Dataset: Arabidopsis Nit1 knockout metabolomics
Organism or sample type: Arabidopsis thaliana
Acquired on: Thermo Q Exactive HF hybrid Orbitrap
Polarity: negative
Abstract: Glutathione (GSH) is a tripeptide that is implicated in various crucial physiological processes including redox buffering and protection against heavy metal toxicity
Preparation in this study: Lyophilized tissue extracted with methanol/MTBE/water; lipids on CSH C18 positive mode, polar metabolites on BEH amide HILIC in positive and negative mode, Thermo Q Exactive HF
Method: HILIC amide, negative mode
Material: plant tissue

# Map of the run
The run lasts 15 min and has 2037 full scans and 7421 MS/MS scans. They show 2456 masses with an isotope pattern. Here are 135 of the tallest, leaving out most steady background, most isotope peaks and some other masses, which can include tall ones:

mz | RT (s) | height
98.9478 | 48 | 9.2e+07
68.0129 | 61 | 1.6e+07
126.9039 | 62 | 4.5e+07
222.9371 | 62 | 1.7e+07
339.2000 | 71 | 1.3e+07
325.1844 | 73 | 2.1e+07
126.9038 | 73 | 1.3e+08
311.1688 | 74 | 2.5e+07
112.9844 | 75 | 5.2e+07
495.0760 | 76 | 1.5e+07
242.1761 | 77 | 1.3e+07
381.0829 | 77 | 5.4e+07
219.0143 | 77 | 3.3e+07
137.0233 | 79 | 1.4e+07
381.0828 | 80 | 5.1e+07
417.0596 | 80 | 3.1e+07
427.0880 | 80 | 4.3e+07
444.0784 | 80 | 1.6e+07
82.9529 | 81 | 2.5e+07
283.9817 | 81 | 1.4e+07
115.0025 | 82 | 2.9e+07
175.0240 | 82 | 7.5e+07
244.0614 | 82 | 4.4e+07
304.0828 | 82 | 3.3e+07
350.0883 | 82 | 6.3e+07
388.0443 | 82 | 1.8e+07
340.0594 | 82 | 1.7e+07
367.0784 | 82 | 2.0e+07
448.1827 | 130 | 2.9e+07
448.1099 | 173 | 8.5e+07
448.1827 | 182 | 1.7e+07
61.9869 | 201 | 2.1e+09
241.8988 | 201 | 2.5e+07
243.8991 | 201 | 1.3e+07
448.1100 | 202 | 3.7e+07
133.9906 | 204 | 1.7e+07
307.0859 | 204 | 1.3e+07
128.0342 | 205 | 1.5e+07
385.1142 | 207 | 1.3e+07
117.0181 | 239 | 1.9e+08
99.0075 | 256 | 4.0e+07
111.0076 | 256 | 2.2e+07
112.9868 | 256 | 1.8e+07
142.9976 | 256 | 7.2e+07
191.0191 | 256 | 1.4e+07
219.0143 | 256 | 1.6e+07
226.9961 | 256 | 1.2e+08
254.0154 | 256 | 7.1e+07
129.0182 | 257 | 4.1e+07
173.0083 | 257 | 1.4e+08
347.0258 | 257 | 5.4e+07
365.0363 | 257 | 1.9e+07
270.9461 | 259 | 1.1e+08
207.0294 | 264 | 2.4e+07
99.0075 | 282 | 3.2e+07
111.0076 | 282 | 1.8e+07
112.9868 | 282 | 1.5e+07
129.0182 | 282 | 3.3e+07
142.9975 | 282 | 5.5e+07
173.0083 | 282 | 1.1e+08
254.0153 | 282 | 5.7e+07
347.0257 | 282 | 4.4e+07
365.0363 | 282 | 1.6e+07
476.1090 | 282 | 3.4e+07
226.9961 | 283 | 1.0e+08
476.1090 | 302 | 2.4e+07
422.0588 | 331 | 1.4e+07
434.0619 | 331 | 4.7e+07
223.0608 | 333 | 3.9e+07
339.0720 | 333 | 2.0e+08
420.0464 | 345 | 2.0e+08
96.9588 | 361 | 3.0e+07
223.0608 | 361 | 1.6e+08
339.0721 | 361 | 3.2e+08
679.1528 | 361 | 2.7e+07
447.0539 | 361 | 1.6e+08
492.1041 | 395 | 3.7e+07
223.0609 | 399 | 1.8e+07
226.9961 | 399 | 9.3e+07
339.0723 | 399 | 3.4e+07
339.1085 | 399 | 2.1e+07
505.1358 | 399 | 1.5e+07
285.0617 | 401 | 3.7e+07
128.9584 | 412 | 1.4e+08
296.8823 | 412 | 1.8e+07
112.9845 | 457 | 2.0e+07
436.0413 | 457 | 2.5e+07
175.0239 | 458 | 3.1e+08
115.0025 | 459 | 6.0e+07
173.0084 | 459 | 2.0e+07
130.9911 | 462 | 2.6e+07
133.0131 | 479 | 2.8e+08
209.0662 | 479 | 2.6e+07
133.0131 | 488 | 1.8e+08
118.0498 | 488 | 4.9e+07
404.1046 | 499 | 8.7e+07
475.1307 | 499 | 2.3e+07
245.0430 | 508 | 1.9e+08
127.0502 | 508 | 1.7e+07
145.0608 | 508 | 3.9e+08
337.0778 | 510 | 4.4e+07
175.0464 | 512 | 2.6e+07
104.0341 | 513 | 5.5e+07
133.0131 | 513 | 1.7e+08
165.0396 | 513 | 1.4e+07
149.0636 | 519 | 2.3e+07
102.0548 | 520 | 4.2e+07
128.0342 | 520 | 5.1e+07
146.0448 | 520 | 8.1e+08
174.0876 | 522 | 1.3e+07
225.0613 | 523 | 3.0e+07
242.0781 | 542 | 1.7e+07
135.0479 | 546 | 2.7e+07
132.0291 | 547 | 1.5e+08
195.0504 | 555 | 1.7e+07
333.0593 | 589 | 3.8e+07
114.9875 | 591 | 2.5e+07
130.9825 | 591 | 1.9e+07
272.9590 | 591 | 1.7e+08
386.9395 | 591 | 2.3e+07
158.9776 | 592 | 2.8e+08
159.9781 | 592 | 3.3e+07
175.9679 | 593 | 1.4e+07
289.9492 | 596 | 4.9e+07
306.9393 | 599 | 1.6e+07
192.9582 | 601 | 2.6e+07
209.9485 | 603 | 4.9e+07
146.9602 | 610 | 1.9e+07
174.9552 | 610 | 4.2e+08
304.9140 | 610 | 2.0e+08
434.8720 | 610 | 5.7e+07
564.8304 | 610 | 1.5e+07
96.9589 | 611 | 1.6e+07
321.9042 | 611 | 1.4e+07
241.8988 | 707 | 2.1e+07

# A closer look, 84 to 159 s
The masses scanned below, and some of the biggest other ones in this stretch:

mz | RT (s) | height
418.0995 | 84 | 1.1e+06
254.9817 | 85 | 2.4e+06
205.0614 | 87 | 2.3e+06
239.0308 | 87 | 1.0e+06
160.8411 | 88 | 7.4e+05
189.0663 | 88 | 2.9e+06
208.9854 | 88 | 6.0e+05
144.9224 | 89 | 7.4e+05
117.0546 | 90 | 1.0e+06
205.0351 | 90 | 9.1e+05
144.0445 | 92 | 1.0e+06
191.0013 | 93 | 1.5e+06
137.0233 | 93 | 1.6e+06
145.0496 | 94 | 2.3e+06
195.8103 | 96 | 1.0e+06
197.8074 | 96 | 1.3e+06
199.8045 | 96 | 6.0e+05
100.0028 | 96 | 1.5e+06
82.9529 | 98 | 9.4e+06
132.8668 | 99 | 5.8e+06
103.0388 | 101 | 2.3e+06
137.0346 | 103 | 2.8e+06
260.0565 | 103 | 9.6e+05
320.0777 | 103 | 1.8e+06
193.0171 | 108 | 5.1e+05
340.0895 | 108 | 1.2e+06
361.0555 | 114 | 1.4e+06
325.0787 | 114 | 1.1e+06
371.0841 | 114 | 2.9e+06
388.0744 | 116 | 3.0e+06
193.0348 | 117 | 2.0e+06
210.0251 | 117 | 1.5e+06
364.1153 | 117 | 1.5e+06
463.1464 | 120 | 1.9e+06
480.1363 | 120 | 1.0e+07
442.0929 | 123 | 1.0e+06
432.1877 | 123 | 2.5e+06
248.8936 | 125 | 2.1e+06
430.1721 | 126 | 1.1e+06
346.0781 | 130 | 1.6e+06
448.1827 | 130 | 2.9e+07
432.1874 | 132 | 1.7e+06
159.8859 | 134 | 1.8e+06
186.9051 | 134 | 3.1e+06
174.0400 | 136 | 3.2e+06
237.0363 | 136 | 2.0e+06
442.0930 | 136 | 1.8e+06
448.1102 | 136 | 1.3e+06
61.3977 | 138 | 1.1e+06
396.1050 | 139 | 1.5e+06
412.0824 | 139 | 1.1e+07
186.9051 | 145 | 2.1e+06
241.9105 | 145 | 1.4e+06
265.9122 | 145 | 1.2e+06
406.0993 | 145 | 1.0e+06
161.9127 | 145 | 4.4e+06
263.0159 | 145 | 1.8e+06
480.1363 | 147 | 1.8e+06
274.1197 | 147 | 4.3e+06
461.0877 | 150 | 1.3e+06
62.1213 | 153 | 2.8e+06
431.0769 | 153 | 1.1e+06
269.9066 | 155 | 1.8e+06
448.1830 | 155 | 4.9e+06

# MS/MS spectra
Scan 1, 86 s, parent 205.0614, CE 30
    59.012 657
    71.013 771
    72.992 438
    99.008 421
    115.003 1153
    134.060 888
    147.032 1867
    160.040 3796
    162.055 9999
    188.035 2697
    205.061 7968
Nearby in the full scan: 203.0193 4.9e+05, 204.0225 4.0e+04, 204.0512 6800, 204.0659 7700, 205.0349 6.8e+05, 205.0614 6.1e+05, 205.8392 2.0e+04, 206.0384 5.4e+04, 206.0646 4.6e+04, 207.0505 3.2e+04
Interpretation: C10H9N2O3-; most likely C10H10N2O3 as [M-H]-. No structure assigned.
Peak formulas, by exact mass:
- 205.061: precursor
- 188.035: C10H6NO3- (loss of NH3)
- 162.055: C9H8NO2- (loss of HNCO)
- 160.040: C9H6NO2- (loss of CH3NO)
- 147.032: C8H5NO2-•
- 134.060: C8H8NO- (loss of C2HNO2)
- 99.008: C4H3O3-
- 72.992: C2HO3-
- 71.013: C3H3O2-
- 59.012: C2H3O2-
Ranked candidates for C10H10N2O3 [M-H]-:
- 2-[(3R)-2,4-dihydroxy-3H-indol-3-yl]acetamide, NC(=O)CC1C(=O)Nc2cccc(O)c21: 11%
- 2-(4-hydroxy-2-oxo-1,3-dihydroindol-5-yl)acetamide, NC(=O)Cc1ccc2c(c1O)CC(=O)N2: 4%
- other: 85%

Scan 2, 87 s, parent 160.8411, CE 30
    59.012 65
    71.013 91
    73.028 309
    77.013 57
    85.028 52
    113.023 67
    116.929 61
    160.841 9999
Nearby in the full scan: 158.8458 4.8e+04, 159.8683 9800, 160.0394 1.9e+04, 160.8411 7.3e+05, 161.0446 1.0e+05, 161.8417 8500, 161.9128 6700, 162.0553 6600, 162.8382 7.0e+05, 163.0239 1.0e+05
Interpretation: No confident match or formula.

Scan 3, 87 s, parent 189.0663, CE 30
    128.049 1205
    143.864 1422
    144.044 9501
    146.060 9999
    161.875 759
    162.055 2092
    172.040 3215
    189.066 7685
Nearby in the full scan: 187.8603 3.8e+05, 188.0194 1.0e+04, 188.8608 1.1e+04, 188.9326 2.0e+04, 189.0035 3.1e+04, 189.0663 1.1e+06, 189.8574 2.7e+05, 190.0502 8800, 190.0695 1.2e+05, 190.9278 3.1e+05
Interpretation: C10H9N2O2-; most likely C10H10N2O2 as [M-H]-. No structure assigned.
Peak formulas, by exact mass:
- 189.066: precursor
- 172.040: C10H6NO2- (loss of NH3)
- 162.055: C9H8NO2- (loss of HCN)
- 146.060: C9H8NO- (loss of HNCO)
- 144.044: C9H6NO- (loss of CH3NO)
- 128.049: C9H6N- (loss of CH3NO2)
Ranked candidates for C10H10N2O2 [M-H]-:
- 2-(2-hydroxy-1H-indol-3-yl)acetamide, NC(=O)Cc1c(O)[nH]c2ccccc12: 27%
- 2-(4-hydroxy-1H-indol-3-yl)acetamide, NC(=O)Cc1c[nH]c2cccc(O)c12: 17%
- 2-(1-hydroxyindol-3-yl)acetamide, NC(=O)Cc1cn(O)c2ccccc12: 4%
- 2-(5-hydroxy-1H-indol-3-yl)acetamide, NC(=O)Cc1c[nH]c2ccc(O)cc12: 4%
- NC(=O)Cc1c[nH]c2c(O)cccc12 (in silico): 3%
- other: 45%

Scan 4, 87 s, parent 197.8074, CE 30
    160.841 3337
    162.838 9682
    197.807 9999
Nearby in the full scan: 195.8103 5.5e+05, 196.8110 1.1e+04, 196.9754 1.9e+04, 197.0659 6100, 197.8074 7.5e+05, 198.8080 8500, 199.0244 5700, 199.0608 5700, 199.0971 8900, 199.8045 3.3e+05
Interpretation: Likely inorganic or metal-containing ion. A better scan would help confirm this.

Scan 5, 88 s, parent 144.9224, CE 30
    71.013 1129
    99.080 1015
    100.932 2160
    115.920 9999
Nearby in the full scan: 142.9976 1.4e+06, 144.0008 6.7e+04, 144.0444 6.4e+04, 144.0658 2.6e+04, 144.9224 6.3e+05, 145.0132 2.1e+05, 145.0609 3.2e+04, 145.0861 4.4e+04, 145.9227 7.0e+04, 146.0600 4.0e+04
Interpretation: Likely inorganic or metal-containing ion.

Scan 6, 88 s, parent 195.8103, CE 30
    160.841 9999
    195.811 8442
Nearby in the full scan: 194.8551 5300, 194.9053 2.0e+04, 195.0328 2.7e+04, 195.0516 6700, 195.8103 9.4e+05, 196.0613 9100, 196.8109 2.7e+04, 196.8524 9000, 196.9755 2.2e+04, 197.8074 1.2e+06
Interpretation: Likely inorganic or metal-containing ion.

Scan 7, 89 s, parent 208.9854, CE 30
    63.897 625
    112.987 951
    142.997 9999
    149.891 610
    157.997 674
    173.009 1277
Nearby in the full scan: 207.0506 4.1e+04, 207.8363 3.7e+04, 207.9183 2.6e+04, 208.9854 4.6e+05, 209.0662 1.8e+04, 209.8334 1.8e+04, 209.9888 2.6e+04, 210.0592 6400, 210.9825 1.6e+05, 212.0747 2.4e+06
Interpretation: [M+Cl]- of C6H6O6; a weak lead is Dehydroascorbic acid, O=C1OC(C(O)CO)C(=O)C1=O or something close to it.
Peak formulas, by exact mass:
- 173.009: C6H5O6- (loss of HCl)
- 142.997: C5H3O5- (loss of CH3ClO)
- 112.987: C4HO4- (loss of C2H5ClO2)
Ranked candidates for C6H6O6 [M+Cl]-:
- Dehydroascorbic acid, O=C1OC(C(O)CO)C(=O)C1=O: 39%
- other: 61%

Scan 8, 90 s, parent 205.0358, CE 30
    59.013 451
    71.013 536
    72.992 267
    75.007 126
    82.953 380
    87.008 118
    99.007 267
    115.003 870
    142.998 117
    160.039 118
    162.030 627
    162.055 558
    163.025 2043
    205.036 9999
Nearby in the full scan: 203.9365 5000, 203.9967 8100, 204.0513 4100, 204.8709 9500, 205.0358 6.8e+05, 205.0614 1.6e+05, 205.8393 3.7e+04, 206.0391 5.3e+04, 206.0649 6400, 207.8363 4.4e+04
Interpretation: Losses from the precursor: C5H8O4 to 72.992.

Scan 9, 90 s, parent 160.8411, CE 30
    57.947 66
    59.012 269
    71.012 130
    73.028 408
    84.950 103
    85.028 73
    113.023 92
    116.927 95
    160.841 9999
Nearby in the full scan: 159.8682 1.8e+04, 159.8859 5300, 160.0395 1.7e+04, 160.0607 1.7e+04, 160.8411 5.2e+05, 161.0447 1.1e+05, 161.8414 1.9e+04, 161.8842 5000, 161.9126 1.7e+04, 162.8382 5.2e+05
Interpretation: Unassigned.

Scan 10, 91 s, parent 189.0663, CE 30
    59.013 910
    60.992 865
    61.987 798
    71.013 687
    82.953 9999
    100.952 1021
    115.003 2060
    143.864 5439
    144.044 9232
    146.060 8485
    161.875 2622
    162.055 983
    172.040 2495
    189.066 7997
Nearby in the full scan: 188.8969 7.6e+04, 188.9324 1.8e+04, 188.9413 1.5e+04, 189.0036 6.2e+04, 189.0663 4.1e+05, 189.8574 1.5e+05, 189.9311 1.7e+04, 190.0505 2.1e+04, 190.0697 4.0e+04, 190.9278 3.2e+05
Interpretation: C10H9N2O2-; most likely C10H10N2O2 as [M-H]-. No structure assigned.

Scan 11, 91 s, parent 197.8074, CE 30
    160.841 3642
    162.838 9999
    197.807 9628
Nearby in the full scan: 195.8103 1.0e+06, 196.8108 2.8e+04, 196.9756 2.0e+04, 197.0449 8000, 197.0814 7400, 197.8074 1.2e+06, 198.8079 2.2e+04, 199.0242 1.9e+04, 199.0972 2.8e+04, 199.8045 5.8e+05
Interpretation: Likely inorganic or metal-containing ion. A better scan would help confirm this.

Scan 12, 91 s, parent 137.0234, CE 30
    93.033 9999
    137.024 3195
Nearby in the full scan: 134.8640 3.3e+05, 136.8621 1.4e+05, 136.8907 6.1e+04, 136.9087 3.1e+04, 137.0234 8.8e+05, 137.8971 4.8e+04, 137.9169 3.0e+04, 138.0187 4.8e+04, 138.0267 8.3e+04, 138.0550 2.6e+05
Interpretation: C7H5O3-; most likely C7H6O3 as [M-H]-. No structure assigned. A better scan would help confirm this.
Peak formulas, by exact mass:
- 137.024: precursor
- 93.033: C6H5O- (loss of CO2)
Ranked candidates for C7H6O3 [M-H]-:
- Salicylic acid, O=C(O)c1ccccc1O: 23%
- 4-Hydroxybenzoic acid, O=C(O)c1ccc(O)cc1: 12%
- O=C(O)C1=CC(=CO)C=C1: 7%
- 3-hydroxybenzoic acid, O=C(O)c1cccc(O)c1: 7%
- other: 51%

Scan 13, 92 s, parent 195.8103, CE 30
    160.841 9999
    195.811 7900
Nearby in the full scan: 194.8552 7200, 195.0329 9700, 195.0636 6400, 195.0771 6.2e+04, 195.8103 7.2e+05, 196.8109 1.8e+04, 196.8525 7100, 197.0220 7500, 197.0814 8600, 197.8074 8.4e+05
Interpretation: Likely inorganic or metal-containing ion.

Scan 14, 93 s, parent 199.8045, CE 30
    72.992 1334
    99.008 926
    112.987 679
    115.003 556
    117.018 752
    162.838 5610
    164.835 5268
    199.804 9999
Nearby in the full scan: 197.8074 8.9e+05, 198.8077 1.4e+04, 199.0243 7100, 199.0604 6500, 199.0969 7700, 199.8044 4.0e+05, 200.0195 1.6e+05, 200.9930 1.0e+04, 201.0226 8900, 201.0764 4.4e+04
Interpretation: Likely inorganic or metal-containing ion.

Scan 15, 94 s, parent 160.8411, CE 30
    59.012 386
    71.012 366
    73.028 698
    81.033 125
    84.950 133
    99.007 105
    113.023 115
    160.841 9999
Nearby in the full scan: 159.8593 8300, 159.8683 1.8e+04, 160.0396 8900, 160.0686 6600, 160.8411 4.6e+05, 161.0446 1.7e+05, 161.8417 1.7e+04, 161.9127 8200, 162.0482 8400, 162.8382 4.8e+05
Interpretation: Unknown.

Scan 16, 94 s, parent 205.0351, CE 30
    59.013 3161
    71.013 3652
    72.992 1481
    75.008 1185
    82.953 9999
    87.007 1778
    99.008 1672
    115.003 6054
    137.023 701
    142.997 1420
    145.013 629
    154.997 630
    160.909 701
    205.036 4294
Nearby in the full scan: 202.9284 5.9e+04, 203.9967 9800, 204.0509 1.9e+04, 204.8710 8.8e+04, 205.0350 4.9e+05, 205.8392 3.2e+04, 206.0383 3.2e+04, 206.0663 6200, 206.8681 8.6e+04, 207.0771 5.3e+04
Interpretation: C7H9O7-; most likely C7H10O7 as [M-H]-. No structure assigned.
Peak formulas, by exact mass:
- 145.013: C5H5O5- (loss of C2H4O2)
- 142.997: C5H3O5- (loss of C2H6O2)
- 115.003: C4H3O4- (loss of C3H6O3)
- 99.008: C4H3O3-
- 87.007: C3H3O3-
- 75.008: C2H3O3-
- 72.992: C2HO3-
- 71.013: C3H3O2-
- 59.013: C2H3O2-

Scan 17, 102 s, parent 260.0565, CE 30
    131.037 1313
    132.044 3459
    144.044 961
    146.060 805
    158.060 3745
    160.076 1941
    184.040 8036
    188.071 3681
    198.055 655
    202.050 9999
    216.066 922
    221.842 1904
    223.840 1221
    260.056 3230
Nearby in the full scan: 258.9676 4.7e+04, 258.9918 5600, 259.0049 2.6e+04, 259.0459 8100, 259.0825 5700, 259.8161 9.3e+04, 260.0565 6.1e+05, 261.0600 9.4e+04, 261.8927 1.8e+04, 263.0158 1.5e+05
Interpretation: The ion is C13H10NO5-.
Peak formulas, by exact mass:
- 260.056: precursor
- 216.066: C12H10NO3- (loss of CO2)
- 202.050: C11H8NO3- (loss of C2H2O2)
- 198.055: C12H8NO2- (loss of CH2O3)
- 188.071: C11H10NO2- (loss of C2O3)
- 184.040: C11H6NO2- (loss of C2H4O3)
- 160.076: C10H10NO- (loss of C3O4)
- 158.060: C10H8NO-
- 146.060: C9H8NO-
- 144.044: C9H6NO-
- 132.044: C8H6NO-
- 131.037: C8H5NO-•

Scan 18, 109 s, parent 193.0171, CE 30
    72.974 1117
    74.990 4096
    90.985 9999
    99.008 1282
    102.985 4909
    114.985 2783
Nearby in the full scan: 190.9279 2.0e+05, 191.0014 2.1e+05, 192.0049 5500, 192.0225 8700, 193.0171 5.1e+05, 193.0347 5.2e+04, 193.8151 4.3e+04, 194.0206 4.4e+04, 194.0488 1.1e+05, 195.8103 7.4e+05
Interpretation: Tentative composition C6H9O5S-.
Peak formulas, by exact mass:
- 114.985: C4H3O2S- (loss of C2H6O3)
- 102.985: C3H3O2S- (loss of C3H6O3)
- 99.008: C4H3O3- (loss of C2H6O2S)
- 90.985: C2H3O2S-
- 74.990: C2H3OS-
- 72.974: C2HOS-

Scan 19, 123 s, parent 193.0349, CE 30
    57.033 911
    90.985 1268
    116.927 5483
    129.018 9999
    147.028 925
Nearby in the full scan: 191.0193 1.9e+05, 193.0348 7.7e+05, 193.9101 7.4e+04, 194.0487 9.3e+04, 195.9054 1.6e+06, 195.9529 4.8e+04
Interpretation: The ion is C6H9O7-.
Peak formulas, by exact mass:
- 147.028: C5H7O5- (loss of CH2O2)
- 129.018: C5H5O4- (loss of CH2O2 + H2O)
- 57.033: C3H5O-

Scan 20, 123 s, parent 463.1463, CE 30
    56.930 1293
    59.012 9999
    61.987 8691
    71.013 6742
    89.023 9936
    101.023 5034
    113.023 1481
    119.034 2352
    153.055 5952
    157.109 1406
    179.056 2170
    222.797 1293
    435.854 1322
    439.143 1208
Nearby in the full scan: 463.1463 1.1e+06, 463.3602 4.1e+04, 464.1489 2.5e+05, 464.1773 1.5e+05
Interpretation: The ion is C19H27O13-.
Peak formulas, by exact mass:
- 153.055: C8H9O3-
- 119.034: C4H7O4-
- 113.023: C5H5O3-
- 101.023: C4H5O3-
- 89.023: C3H5O3-
- 71.013: C3H3O2-
- 59.012: C2H3O2-

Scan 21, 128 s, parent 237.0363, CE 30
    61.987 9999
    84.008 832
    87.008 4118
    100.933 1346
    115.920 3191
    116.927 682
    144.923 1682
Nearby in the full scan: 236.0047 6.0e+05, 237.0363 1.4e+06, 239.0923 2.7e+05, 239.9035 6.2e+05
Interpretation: The ion is C6H9N2O8-.
Peak formulas, by exact mass:
- 87.008: C3H3O3-
- 84.008: C3H2NO2-

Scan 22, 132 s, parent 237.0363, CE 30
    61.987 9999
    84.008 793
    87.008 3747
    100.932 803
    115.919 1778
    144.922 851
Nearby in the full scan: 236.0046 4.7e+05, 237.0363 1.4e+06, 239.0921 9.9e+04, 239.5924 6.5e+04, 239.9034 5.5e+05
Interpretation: The ion is C6H9N2O8-.
Peak formulas, by exact mass:
- 87.008: C3H3O3-
- 84.008: C3H2NO2-

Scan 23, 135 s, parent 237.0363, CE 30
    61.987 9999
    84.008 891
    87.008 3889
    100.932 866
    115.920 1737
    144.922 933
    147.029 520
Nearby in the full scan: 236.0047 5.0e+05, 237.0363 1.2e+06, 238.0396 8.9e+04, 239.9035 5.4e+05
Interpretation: The ion is C6H9N2O8-.
Peak formulas, by exact mass:
- 147.029: C5H7O5- (loss of CH2N2O3)
- 87.008: C3H3O3-
- 84.008: C3H2NO2-

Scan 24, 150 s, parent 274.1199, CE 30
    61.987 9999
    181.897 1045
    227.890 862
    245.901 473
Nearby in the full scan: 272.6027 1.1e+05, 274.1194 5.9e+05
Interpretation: Candidate ion formulas, none certain: C14H16N3O3-, score 0.65.

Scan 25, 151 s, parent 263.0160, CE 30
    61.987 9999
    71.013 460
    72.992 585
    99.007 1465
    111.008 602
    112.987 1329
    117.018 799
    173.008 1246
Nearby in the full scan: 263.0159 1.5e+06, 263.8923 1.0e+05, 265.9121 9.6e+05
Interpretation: Tentative composition C7H7N2O9-.
Peak formulas, by exact mass:
- 173.008: C6H5O6- (loss of CH2N2O3)
- 117.018: C4H5O4-
- 112.987: C4HO4-
- 111.008: C5H3O3-
- 99.007: C4H3O3-
- 72.992: C2HO3-
- 71.013: C3H3O2-

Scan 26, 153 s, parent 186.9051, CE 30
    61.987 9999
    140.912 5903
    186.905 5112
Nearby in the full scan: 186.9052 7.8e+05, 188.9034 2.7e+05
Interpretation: Likely inorganic or metal-containing ion.

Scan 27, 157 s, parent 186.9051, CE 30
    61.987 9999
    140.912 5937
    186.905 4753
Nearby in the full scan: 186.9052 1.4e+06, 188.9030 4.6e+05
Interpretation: Likely inorganic or metal-containing ion.

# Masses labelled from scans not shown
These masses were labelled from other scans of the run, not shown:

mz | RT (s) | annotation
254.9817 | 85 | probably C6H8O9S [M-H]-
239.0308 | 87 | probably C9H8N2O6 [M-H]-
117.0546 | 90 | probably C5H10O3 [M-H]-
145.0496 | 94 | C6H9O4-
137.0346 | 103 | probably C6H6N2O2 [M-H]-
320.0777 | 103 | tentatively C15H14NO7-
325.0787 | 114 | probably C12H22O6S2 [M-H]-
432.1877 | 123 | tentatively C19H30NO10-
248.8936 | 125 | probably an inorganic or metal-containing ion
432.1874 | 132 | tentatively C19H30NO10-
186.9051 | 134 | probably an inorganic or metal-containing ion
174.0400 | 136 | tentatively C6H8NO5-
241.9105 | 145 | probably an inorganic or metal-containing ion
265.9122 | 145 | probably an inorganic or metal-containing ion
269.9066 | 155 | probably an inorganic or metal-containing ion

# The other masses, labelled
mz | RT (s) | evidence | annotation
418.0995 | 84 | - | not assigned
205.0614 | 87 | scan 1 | probably C10H10N2O3 [M-H]-
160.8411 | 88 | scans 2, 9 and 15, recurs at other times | not assigned (perhaps background, or a peak's tail)
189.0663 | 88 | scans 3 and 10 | probably C10H10N2O2 [M-H]-
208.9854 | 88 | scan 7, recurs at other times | tentatively Dehydroascorbic acid or an isomer, C6H6O6 [M+Cl]- (perhaps background, or a peak's tail)
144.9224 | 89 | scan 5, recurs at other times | probably an inorganic or metal-containing ion (perhaps background, or a peak's tail)
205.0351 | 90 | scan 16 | probably C7H10O7 [M-H]-
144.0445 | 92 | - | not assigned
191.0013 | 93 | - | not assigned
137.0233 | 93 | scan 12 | probably C7H6O3 [M-H]-
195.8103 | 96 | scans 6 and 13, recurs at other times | probably an inorganic or metal-containing ion (perhaps background, or a peak's tail)
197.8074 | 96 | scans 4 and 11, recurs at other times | probably an inorganic or metal-containing ion (perhaps background, or a peak's tail)
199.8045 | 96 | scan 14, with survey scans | probably an isotope peak of 197.8074
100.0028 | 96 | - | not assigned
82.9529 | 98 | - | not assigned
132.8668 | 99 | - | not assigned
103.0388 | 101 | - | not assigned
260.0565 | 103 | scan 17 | C13H10NO5-
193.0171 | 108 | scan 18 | tentatively C6H9O5S-
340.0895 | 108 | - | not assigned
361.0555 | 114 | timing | probably [M+Cl]- of the molecule that gives 325.0787 (C12H22O6S2)
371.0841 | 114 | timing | probably [M+HCOO]- of the molecule that gives 325.0787 (C12H22O6S2)
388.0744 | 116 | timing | probably [M+NO3]- of the molecule that gives 325.0787 (C12H22O6S2)
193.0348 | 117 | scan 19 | C6H9O7-
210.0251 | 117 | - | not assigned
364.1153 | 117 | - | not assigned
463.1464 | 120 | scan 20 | C19H27O13-
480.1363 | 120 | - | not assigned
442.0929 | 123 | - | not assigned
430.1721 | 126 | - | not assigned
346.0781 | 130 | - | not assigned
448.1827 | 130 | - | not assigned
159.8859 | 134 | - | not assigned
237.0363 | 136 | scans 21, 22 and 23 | C6H9N2O8-
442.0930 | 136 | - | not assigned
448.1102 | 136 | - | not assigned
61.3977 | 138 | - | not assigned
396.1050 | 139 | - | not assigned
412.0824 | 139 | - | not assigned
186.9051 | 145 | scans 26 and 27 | probably an inorganic or metal-containing ion
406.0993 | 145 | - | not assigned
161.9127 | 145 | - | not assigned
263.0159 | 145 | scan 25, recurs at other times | tentatively C7H7N2O9- (perhaps background, or a peak's tail)
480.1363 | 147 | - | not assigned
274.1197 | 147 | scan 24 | not assigned
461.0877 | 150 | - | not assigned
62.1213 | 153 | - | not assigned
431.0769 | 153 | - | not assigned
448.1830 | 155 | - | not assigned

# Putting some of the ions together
- At 114 s, 4 masses probably come from one molecule, C12H22O6S2: 325.0787 [M-H]-, 371.0841 [M+HCOO]-, 361.0555 [M+Cl]- and 388.0744 [M+NO3]-.